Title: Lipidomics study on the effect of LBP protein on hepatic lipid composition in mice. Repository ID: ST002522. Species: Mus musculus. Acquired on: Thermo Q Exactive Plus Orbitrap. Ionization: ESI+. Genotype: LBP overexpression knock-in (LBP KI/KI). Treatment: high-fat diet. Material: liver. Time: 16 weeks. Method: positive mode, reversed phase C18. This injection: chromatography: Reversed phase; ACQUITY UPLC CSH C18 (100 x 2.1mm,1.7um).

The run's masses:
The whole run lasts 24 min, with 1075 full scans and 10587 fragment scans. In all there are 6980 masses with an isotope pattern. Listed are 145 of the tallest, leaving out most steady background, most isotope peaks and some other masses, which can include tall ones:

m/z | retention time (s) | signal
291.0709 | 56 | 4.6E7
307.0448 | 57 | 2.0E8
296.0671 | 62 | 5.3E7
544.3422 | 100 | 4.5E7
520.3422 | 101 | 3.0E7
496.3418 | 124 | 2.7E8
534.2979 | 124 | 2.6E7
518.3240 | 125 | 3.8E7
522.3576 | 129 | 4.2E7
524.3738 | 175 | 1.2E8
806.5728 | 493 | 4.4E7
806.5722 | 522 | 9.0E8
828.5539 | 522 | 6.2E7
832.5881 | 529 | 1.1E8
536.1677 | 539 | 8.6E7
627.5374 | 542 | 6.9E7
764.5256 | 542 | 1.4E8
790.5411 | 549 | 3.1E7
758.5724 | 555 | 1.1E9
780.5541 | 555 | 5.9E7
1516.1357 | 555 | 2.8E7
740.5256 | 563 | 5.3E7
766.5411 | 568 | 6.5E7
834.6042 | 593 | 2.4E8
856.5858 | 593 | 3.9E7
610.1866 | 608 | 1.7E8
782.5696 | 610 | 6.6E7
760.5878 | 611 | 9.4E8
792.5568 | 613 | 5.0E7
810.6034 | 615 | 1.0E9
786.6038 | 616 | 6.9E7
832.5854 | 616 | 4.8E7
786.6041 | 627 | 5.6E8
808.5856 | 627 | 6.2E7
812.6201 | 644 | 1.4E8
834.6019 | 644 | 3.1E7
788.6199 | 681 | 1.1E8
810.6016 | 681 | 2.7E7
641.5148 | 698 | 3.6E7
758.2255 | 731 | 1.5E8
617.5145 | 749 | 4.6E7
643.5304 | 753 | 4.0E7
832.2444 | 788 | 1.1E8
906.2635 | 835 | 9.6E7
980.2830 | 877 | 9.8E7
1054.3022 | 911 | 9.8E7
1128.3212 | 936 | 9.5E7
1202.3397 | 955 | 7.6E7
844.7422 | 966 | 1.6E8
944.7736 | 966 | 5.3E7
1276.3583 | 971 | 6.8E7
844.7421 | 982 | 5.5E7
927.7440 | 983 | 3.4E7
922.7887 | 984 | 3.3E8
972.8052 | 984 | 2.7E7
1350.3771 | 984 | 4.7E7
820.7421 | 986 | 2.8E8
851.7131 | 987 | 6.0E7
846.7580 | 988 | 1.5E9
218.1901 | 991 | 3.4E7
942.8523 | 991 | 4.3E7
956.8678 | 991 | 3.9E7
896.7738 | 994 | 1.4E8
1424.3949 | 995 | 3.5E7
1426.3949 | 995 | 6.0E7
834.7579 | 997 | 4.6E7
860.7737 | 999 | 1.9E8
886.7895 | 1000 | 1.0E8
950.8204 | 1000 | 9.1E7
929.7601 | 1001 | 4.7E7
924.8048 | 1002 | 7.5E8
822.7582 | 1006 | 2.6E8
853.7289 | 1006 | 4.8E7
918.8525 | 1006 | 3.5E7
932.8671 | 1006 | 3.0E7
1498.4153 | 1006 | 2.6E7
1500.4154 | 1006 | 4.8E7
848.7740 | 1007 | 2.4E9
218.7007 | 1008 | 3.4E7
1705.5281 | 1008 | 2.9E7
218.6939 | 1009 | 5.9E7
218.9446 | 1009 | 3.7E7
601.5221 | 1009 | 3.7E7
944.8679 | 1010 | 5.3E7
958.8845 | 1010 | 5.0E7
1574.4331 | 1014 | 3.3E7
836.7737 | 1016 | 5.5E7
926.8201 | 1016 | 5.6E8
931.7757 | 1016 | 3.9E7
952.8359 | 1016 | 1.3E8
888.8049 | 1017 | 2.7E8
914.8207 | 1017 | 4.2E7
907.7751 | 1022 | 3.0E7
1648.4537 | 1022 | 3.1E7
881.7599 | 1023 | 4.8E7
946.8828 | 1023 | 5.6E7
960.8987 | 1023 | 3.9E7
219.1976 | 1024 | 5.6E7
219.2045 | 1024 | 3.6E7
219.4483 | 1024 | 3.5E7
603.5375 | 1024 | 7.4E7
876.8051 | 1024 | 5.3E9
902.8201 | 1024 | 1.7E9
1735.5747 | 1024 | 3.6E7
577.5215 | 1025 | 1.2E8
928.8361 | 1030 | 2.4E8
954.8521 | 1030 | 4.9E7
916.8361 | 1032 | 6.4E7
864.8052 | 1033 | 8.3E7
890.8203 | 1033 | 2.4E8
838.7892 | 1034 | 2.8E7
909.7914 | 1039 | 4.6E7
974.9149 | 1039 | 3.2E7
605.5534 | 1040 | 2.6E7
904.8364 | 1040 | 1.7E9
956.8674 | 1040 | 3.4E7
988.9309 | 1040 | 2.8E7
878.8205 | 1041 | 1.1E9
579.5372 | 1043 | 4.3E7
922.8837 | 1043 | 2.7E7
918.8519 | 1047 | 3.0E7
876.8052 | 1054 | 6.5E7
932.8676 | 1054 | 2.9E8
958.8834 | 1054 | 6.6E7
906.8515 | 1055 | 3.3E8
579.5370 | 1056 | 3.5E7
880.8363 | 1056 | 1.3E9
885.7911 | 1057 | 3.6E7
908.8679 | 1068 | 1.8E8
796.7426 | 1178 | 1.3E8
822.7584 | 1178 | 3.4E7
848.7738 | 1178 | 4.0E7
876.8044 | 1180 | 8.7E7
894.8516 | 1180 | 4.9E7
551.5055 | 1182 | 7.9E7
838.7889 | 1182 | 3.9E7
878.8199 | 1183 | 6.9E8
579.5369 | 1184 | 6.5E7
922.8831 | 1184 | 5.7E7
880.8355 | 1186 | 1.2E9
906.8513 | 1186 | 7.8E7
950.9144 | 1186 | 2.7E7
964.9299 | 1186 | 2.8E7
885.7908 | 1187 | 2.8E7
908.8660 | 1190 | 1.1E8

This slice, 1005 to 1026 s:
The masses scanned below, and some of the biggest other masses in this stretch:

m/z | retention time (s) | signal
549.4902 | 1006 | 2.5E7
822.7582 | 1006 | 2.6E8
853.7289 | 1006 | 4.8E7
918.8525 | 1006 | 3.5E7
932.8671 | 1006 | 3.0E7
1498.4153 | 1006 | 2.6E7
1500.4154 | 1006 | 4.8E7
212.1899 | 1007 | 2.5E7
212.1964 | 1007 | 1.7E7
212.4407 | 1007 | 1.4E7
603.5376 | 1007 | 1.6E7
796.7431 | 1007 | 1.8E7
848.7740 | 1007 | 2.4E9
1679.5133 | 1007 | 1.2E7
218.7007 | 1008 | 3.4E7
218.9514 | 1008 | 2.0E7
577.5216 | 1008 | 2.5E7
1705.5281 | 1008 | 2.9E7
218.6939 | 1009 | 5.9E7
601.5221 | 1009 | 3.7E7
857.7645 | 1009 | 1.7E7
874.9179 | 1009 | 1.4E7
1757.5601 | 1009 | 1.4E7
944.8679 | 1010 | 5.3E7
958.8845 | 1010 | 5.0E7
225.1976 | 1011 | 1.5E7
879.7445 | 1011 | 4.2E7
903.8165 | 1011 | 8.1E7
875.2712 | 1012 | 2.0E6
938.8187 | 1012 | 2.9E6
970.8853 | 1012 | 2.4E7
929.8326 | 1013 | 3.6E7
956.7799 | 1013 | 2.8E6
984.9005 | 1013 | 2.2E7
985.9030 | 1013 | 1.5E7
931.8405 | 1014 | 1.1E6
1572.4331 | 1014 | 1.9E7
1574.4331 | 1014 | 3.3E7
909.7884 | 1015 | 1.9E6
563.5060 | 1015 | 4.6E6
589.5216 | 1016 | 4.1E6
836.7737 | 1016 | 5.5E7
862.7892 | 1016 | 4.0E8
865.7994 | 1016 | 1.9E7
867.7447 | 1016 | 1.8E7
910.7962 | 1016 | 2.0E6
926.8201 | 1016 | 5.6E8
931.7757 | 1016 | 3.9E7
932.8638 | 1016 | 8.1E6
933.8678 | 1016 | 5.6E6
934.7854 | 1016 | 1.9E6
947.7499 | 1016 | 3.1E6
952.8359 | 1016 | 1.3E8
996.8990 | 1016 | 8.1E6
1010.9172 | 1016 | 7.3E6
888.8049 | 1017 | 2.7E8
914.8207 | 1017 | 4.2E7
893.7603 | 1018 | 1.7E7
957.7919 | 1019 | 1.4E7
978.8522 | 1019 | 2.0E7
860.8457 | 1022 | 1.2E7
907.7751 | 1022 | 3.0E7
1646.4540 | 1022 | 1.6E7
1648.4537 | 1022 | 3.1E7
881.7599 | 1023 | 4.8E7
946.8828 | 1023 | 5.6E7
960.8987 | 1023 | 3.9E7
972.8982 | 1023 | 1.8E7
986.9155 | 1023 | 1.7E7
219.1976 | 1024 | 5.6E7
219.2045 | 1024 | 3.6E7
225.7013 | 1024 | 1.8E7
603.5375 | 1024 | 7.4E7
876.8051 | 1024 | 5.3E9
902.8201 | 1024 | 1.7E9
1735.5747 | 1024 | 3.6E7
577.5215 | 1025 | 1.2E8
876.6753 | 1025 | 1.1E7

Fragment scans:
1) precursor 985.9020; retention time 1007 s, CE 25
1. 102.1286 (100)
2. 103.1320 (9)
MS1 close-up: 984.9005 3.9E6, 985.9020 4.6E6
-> Best ion formula, uncertain: C63H118NO6+. The selected precursor is its M+1 isotope peak. Confidence 0.84.

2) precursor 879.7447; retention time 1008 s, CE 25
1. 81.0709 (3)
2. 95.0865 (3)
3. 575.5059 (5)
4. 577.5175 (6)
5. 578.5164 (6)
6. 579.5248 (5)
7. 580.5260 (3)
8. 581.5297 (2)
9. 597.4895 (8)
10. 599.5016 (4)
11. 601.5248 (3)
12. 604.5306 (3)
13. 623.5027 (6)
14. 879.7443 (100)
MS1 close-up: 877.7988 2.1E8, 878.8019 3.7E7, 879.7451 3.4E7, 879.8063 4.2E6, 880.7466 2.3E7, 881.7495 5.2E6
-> Likely formula C55H100O6 ([M+Na]+, ion C55H100NaO6+). Confidence 0.91. Likely class: Glycerolipids.
Fragment ions: 81.0709 = C6H9+ | 95.0865 = C7H11+ | 581.5297 = C38H70NaO2+ | 597.4895 = C37H66NaO4+ | 601.5248 = C39H69O4+ | 879.7443 = C55H100NaO6+ precursor

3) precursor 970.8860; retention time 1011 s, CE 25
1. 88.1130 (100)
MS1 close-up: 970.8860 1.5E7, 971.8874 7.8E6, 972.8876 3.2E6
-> Best ion formula, uncertain: C62H116NO6+. A better scan would help confirm this. Confidence 0.89.

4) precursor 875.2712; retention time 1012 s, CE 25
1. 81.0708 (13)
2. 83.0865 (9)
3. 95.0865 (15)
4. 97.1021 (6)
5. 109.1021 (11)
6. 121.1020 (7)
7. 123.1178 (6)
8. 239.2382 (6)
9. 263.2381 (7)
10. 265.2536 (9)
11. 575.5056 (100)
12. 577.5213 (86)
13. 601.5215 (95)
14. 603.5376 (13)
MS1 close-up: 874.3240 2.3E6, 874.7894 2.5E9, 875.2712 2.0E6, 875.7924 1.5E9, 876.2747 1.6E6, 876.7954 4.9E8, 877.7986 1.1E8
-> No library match. Formula: undetermined. Small ions: 123.1178 C9H15+, 121.1020 C9H13+, 109.1021 C8H13+, 97.1021 C7H13+, 95.0865 C7H11+, 83.0865 C6H11+, 81.0708 C6H9+. The spectrum may be mixed.

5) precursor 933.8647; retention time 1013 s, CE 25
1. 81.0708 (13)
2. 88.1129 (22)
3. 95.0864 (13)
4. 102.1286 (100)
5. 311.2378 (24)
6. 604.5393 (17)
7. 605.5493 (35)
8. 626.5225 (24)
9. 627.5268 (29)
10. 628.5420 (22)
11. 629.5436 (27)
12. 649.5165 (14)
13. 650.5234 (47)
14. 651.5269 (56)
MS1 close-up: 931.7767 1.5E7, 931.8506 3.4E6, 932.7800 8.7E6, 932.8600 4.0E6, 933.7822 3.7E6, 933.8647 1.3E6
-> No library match. Formula: undetermined. Small ions: 102.1286 C6H16N+, 95.0864 C7H11+, 88.1129 C5H14N+, 81.0708 C6H9+. The spectrum may be mixed.

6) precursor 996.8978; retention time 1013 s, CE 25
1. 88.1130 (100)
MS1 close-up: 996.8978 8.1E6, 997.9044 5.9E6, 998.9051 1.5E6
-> Best ion formula, uncertain: C64H118NO6+. Confidence 0.82.

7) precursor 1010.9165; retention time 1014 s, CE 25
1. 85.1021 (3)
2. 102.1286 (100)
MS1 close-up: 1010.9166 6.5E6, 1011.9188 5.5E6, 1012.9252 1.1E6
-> Best ion formula, uncertain: C65H120NO6+. A better scan would help confirm this. Confidence 0.70.

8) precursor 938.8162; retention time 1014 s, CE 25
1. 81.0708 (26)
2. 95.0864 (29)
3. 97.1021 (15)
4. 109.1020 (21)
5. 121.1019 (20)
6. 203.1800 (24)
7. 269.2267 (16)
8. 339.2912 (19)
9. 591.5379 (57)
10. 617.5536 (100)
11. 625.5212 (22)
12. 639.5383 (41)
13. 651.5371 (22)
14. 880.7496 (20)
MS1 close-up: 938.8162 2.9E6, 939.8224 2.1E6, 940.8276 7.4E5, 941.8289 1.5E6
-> Likely formula C60H104O6 ([M+NH4]+, ion C60H108NO6+). Confidence 0.97. Likely class: Glycerolipids.
Fragment ions: 81.0708 = C6H9+ | 95.0864 = C7H11+ | 97.1021 = C7H13+ | 109.1020 = C8H13+ | 121.1019 = C9H13+ | 339.2912 = C21H39O3+ | 591.5379 = C38H71O4+ | 617.5536 = C40H73O4+ | 639.5383 = C42H71O4+ | 880.7496 = C56H98NO6+

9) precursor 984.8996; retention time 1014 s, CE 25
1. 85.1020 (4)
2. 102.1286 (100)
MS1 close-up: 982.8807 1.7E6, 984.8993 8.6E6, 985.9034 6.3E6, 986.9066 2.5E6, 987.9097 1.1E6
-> Best ion formula, uncertain: C63H118NO6+. Confidence 0.86.

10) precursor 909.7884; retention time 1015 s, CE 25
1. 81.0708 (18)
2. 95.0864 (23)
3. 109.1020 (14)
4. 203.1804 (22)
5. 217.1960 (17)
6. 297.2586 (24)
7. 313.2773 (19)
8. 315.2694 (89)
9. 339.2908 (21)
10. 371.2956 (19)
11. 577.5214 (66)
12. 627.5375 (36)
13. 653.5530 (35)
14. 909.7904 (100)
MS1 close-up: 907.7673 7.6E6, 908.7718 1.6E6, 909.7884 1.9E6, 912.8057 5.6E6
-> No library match. Formula: undetermined. Small ions: 109.1020 C8H13+, 95.0864 C7H11+, 81.0708 C6H9+.

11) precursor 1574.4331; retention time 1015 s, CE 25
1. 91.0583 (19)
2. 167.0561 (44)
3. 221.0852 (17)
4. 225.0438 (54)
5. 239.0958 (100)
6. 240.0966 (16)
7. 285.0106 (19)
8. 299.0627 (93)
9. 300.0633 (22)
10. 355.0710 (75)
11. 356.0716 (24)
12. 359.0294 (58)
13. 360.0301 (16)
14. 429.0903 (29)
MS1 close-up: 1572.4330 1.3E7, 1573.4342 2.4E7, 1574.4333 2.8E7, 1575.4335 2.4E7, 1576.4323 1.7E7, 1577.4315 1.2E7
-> Reads as siloxane background ion. Confidence 0.95.

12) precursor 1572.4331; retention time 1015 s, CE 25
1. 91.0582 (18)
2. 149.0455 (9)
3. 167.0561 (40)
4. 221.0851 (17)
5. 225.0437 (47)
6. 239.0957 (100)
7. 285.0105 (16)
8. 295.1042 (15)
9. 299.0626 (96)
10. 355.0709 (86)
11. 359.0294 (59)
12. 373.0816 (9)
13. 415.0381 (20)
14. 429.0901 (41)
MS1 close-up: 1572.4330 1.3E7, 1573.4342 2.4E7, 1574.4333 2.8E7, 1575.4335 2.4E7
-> Reads as siloxane background ion. Confidence 0.95.

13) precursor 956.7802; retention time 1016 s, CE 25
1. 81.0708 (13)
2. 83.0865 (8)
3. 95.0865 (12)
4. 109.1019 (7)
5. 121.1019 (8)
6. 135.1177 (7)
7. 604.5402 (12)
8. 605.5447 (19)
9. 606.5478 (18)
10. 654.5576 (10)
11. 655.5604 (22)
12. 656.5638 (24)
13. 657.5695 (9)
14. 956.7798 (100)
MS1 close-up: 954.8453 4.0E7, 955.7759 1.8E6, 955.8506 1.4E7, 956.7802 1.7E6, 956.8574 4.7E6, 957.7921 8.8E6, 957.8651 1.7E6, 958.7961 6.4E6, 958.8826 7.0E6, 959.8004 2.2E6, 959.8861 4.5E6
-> Ion formula C61H104NaO6+; adduct and structure open. The selected precursor is its M+1 isotope peak. The spectrum may be mixed.

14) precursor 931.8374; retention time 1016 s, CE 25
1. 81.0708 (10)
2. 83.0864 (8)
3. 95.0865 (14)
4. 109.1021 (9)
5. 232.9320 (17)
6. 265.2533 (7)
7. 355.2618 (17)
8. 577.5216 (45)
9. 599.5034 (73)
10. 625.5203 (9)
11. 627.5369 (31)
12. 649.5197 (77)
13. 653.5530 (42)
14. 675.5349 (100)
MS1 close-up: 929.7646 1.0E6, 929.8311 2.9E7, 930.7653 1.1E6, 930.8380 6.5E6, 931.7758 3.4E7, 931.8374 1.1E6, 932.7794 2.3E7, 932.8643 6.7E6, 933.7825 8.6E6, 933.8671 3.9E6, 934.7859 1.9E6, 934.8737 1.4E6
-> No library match. Formula: undetermined. Small ions: 109.1021 C8H13+, 95.0865 C7H11+, 83.0864 C6H11+, 81.0708 C6H9+. The spectrum may be mixed.

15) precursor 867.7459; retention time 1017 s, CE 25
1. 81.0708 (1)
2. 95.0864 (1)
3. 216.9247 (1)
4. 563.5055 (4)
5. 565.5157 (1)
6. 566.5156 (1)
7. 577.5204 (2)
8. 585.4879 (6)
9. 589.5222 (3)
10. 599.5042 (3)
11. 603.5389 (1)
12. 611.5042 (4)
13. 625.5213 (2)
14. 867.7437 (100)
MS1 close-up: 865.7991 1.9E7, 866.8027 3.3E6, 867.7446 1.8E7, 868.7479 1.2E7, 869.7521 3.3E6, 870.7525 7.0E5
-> Likely formula C54H100O6 ([M+Na]+, ion C54H100NaO6+). Confidence 0.91. Likely class: Glycerolipids.
Fragment ions: 81.0708 = C6H9+ | 95.0864 = C7H11+ | 563.5055 = C34H68NaO4+ | 577.5204 = C35H70NaO4+ | 585.4879 = C36H66NaO4+ | 599.5042 = C37H68NaO4+ | 611.5042 = C38H68NaO4+ | 625.5213 = C39H70NaO4+ | 867.7437 = C54H100NaO6+ precursor

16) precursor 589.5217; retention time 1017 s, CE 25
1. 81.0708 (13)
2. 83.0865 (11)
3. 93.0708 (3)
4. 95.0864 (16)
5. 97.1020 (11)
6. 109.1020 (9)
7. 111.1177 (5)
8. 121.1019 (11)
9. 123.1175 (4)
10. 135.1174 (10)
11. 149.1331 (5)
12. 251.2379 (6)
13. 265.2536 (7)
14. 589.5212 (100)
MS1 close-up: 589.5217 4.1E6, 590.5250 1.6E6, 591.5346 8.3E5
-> Appears at about the same time as scan 15, which has this ion among its fragments, so it may be a piece formed before the scan. Without that clue: Best ion formula, uncertain: C38H69O4+.
Fragment ions: 81.0708 = C6H9+ | 83.0865 = C6H11+ | 93.0708 = C7H9+ | 95.0864 = C7H11+ | 97.1020 = C7H13+ | 109.1020 = C8H13+ | 111.1177 = C8H15+ | 121.1019 = C9H13+ | 123.1175 = C9H15+ | 135.1174 = C10H15+ | 149.1331 = C11H17+ | 589.5212 = C38H69O4+ precursor

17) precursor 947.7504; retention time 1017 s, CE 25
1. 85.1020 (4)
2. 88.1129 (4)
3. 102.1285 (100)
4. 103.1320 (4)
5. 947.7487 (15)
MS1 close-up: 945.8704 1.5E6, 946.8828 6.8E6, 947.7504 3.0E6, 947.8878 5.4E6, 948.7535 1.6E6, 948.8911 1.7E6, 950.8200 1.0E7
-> Ion formula C59H104KO6+; adduct and structure open. Another ion of the same compound would help confirm this. Much of the strong signal is not assigned to this ion. The spectrum may be mixed.

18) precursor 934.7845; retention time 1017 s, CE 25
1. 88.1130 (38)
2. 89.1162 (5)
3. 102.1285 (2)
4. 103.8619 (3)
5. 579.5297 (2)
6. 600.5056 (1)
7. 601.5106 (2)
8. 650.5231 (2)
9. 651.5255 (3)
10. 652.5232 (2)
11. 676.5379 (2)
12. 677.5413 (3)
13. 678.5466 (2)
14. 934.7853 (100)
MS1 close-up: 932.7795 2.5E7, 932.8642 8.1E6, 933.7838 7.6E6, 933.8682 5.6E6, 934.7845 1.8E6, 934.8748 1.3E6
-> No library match. Formula: undetermined. Small ions: 102.1285 C6H16N+, 88.1130 C5H14N+.

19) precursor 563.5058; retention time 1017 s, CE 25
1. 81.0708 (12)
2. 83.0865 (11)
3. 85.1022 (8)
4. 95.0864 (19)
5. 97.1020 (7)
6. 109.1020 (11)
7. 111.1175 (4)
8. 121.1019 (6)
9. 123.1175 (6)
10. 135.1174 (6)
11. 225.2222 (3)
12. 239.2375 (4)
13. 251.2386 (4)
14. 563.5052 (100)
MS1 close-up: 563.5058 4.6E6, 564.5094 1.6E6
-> Elutes with scan 15, whose fragments include this mass, so it may be a piece broken off in the ion source. Going by this scan only: Ion formula C36H67O4+; adduct and structure open. Confidence 0.99. Likely class: Glycerolipids.
Fragment ions: 81.0708 = C6H9+ | 83.0865 = C6H11+ | 85.1022 = C6H13+ | 95.0864 = C7H11+ | 97.1020 = C7H13+ | 109.1020 = C8H13+ | 111.1175 = C8H15+ | 121.1019 = C9H13+ | 123.1175 = C9H15+ | 135.1174 = C10H15+ | 225.2222 = C15H29O+ | 251.2386 = C17H31O+ | 563.5052 = C36H67O4+ precursor

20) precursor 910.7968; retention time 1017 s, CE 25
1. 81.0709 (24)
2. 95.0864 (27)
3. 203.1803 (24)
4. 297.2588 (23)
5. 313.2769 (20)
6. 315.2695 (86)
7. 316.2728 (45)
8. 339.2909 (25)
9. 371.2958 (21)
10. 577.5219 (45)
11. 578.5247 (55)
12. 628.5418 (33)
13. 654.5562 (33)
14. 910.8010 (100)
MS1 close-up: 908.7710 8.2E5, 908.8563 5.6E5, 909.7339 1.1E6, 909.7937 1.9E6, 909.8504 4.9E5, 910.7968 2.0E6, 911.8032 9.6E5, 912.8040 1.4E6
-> Best ion formula, uncertain: C59H105O6+.

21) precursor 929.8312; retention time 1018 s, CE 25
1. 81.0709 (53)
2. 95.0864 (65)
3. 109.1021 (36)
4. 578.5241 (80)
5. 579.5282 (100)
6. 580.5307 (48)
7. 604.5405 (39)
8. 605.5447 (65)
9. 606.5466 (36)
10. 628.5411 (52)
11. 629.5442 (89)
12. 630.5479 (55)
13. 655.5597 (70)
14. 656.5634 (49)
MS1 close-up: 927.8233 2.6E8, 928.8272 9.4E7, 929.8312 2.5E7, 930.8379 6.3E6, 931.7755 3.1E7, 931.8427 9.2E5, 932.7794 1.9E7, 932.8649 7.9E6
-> Best ion formula, uncertain: C58H109N2O6+. Another ion of the same compound would help confirm this. Confidence 0.85.
Fragment ions: 81.0709 = C6H9+ | 95.0864 = C7H11+ | 109.1021 = C8H13+ | 605.5447 = C38H71NO4+• | 629.5442 = C40H71NO4+• | 655.5597 = C42H73NO4+•

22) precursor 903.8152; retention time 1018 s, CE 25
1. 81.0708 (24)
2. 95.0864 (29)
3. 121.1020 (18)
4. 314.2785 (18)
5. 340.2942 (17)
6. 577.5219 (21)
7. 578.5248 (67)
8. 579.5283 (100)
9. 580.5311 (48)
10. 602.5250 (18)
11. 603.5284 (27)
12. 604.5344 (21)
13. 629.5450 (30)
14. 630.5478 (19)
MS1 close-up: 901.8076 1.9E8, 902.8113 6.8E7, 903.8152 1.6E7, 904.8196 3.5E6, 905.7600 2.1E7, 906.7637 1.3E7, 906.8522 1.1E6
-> Ion formula C56H107N2O6+; adduct and structure open. Another ion of the same compound would help confirm this. Confidence 0.96.
Fragment ions: 81.0708 = C6H9+ | 95.0864 = C7H11+ | 121.1020 = C9H13+ | 603.5284 = C38H69NO4+• | 604.5344 = C38H70NO4+ | 629.5450 = C40H71NO4+•

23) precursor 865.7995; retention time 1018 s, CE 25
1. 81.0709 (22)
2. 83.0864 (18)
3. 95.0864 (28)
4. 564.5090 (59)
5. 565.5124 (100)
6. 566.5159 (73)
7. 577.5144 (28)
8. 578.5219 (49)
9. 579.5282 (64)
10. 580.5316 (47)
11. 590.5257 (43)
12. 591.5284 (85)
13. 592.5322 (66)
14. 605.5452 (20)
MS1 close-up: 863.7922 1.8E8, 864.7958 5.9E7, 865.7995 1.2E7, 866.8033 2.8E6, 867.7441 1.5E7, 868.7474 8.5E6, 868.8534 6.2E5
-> Ion formula C56H106NaO4+; adduct and structure open. Another ion of the same compound would help confirm this.

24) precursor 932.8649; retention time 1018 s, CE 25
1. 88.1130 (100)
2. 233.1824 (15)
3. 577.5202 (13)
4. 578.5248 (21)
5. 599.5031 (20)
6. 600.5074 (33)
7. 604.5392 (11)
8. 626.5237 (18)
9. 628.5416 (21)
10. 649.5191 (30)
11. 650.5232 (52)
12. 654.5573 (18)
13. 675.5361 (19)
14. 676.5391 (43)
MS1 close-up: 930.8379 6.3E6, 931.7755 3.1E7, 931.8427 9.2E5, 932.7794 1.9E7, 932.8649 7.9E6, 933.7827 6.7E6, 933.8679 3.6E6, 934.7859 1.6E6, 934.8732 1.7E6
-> Ion formula C59H114NO6+; adduct and structure open. A better scan would help confirm this. The spectrum may be mixed.

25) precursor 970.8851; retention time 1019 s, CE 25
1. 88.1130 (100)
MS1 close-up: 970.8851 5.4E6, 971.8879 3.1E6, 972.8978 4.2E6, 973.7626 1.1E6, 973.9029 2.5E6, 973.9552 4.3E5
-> Best ion formula, uncertain: C62H116NO6+. A better scan would help confirm this. Confidence 0.89.

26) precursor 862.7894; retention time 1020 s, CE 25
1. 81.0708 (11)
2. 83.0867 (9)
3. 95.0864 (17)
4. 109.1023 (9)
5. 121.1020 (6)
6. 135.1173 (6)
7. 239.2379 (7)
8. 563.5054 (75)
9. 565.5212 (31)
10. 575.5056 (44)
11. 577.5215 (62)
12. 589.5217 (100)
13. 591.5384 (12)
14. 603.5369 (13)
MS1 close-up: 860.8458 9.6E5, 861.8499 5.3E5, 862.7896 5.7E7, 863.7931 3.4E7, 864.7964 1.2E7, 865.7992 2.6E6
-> Elutes with scan 15, and together they fit one molecule, C54H100O6, as [M+Na]+ there and [M+NH4]+ here. Level 3: TG 51:2 | C54H100O6 | [M+NH4]+. Only the total of carbons and double bonds is known.
Fragment ions: 81.0708 = C6H9+ | 83.0867 = C6H11+ | 95.0864 = C7H11+ | 109.1023 = C8H13+ | 121.1020 = C9H13+ | 135.1173 = C10H15+ | 577.5215 = C37H69O4+ | 589.5217 = C38H69O4+ | 591.5384 = C38H71O4+

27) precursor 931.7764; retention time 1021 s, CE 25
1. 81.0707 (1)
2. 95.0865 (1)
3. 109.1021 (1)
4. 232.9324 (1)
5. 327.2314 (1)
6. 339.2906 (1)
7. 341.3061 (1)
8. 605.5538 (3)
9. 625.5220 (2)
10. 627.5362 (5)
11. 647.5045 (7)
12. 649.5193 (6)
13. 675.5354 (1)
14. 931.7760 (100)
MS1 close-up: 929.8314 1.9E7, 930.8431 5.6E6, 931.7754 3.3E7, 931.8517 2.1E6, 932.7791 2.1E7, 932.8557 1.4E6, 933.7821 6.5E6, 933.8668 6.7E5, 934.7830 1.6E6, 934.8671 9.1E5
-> Appears at about the same time as scan 17, and the two masses fit one molecule, C59H104O6, as [M+K]+ there and [M+Na]+ here. That would make the ion C59H104NaO6+.
Fragment ions: 81.0707 = C6H9+ | 95.0865 = C7H11+ | 109.1021 = C8H13+ | 327.2314 = C20H32NaO2+ | 339.2906 = C19H40NaO3+ | 627.5362 = C39H72NaO4+ | 647.5045 = C41H68NaO4+ | 649.5193 = C41H70NaO4+ | 675.5354 = C43H72NaO4+ | 931.7760 = C59H104NaO6+ precursor

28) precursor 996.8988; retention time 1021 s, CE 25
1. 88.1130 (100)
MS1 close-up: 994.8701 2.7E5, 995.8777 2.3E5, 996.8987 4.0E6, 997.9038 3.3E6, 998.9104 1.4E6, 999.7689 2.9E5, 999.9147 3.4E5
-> Best ion formula, uncertain: C62H119NNaO6+. Another ion of the same compound would help confirm this. Confidence 0.69.
Fragment ions: 88.1130 = C5H14N+

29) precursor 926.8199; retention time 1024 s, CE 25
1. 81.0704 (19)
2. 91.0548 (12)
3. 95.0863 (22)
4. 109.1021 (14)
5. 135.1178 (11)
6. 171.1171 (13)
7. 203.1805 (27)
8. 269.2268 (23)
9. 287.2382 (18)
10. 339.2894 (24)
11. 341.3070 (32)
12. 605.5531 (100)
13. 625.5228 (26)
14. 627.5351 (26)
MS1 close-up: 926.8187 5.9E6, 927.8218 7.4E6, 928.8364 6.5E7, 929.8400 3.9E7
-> Elutes with scan 27, and the two masses fit one molecule, C59H104O6, as [M+Na]+ there and [M+NH4]+ here. That would make the ion C59H108NO6+.
Fragment ions: 81.0704 = C6H9+ | 91.0548 = C7H7+ | 95.0863 = C7H11+ | 109.1021 = C8H13+ | 135.1178 = C10H15+ | 203.1805 = C15H23+ | 287.2382 = C20H31O+ | 341.3070 = C21H41O3+ | 605.5531 = C39H73O4+ | 625.5228 = C41H69O4+

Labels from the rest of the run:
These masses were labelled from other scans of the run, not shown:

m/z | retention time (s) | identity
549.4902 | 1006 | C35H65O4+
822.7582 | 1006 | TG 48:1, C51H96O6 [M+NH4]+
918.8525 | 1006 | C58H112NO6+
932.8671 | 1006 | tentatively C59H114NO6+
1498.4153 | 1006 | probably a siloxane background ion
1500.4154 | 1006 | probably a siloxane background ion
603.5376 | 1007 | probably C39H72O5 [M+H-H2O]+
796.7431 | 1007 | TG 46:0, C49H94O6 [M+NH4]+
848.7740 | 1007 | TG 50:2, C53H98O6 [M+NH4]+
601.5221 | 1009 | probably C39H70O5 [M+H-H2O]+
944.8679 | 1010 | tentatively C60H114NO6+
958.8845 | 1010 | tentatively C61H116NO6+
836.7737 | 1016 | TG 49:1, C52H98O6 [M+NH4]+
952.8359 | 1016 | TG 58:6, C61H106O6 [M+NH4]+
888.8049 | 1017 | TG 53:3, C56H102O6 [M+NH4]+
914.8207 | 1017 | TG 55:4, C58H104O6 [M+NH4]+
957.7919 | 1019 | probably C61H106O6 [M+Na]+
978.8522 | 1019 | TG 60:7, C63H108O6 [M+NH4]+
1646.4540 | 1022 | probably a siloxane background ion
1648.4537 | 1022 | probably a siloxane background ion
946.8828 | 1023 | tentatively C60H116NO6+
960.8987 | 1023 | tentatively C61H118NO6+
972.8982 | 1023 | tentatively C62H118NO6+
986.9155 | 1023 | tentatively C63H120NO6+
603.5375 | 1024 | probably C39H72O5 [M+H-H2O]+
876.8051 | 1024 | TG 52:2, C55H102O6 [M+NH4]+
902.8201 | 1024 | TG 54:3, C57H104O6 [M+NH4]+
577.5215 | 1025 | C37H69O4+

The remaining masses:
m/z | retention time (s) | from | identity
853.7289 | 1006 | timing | probably [M+Na]+ of the molecule that gives 848.7740 (TG 50:2)
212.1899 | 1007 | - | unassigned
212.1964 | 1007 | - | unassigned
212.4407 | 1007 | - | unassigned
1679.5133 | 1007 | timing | probably [2M+NH4]+ of the molecule that gives 848.7740 (TG 50:2)
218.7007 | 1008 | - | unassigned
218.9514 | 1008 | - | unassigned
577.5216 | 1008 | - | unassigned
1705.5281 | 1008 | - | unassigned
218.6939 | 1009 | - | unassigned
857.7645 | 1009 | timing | probably [M+H]+ of the molecule that gives 879.7445 (C55H100O6)
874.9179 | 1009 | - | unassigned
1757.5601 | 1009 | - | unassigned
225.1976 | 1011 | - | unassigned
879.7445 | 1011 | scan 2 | probably C55H100O6 [M+Na]+
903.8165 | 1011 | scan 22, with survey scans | probably an isotope peak of 900.8046, and not the ion that its scan alone suggests
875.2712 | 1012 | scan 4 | unassigned
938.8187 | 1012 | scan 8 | probably C60H104O6 [M+NH4]+
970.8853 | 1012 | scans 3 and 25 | tentatively C62H116NO6+
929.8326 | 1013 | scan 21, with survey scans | probably an isotope peak of 926.8201, and not the ion that its scan alone suggests
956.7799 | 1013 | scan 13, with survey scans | probably an isotope peak of 955.7783
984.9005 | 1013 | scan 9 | tentatively C63H118NO6+
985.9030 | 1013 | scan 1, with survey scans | probably an isotope peak of 984.9005
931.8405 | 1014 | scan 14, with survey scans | probably an isotope peak of 926.8201
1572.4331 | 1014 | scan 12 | probably a siloxane background ion
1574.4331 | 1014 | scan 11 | probably a siloxane background ion
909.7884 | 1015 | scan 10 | unassigned
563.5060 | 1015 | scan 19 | C36H67O4+
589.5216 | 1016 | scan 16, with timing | C38H69O4+, probably an in-source fragment of the molecule that gives 862.7892 (TG 51:2)
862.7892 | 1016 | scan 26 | TG 51:2, C54H100O6 [M+NH4]+
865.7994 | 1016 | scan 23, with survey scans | probably an isotope peak of 862.7892, and not the ion that its scan alone suggests
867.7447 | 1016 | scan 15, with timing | probably [M+Na]+ of the molecule that gives 862.7892 (TG 51:2)
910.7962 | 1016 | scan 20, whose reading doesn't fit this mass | unassigned
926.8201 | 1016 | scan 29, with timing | probably [M+NH4]+ of the molecule that gives 931.7757 (C59H104O6)
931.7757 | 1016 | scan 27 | probably C59H104O6 [M+Na]+
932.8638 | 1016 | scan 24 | probably C59H114NO6+ (the spectrum may be mixed)
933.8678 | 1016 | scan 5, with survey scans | probably an isotope peak of 932.8638
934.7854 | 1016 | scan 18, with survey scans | probably an isotope peak of 931.7757
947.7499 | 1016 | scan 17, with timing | probably [M+K]+ of the molecule that gives 931.7757 (C59H104O6)
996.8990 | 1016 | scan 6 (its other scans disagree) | tentatively C64H118NO6+
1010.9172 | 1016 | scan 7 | tentatively C65H120NO6+
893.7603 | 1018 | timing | probably [M+Na]+ of the molecule that gives 888.8049 (TG 53:3)
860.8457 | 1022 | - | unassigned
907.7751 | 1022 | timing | probably [M+Na]+ of the molecule that gives 902.8201 (TG 54:3)
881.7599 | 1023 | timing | probably [M+Na]+ of the molecule that gives 876.8051 (TG 52:2)
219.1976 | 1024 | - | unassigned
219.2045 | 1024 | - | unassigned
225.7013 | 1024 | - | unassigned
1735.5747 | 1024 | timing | probably [2M+NH4]+ of the molecule that gives 876.8051 (TG 52:2)
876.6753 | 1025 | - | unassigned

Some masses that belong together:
- At 1007 s, 3 masses probably come from one molecule, TG 50:2 (C53H98O6): 848.7740 [M+NH4]+, 853.7289 [M+Na]+ and 1679.5133 [2M+NH4]+.
- At 1011 s, 2 masses probably come from one molecule, C55H100O6: 879.7445 [M+Na]+ and 857.7645 [M+H]+.
- At 1016 s, 3 masses probably come from one molecule, TG 51:2 (C54H100O6): 862.7892 [M+NH4]+, 867.7447 [M+Na]+ and 589.5216 fragment.
- At 1016 s, 3 masses probably come from one molecule, C59H104O6: 931.7757 [M+Na]+, 926.8201 [M+NH4]+ and 947.7499 [M+K]+.
- At 1017 s, 2 masses probably come from one molecule, TG 53:3 (C56H102O6): 888.8049 [M+NH4]+ and 893.7603 [M+Na]+.
- At 1024 s, 3 masses probably come from one molecule, TG 52:2 (C55H102O6): 876.8051 [M+NH4]+, 881.7599 [M+Na]+ and 1735.5747 [2M+NH4]+.
- At 1024 s, 2 masses probably come from one molecule, TG 54:3 (C57H104O6): 902.8201 [M+NH4]+ and 907.7751 [M+Na]+.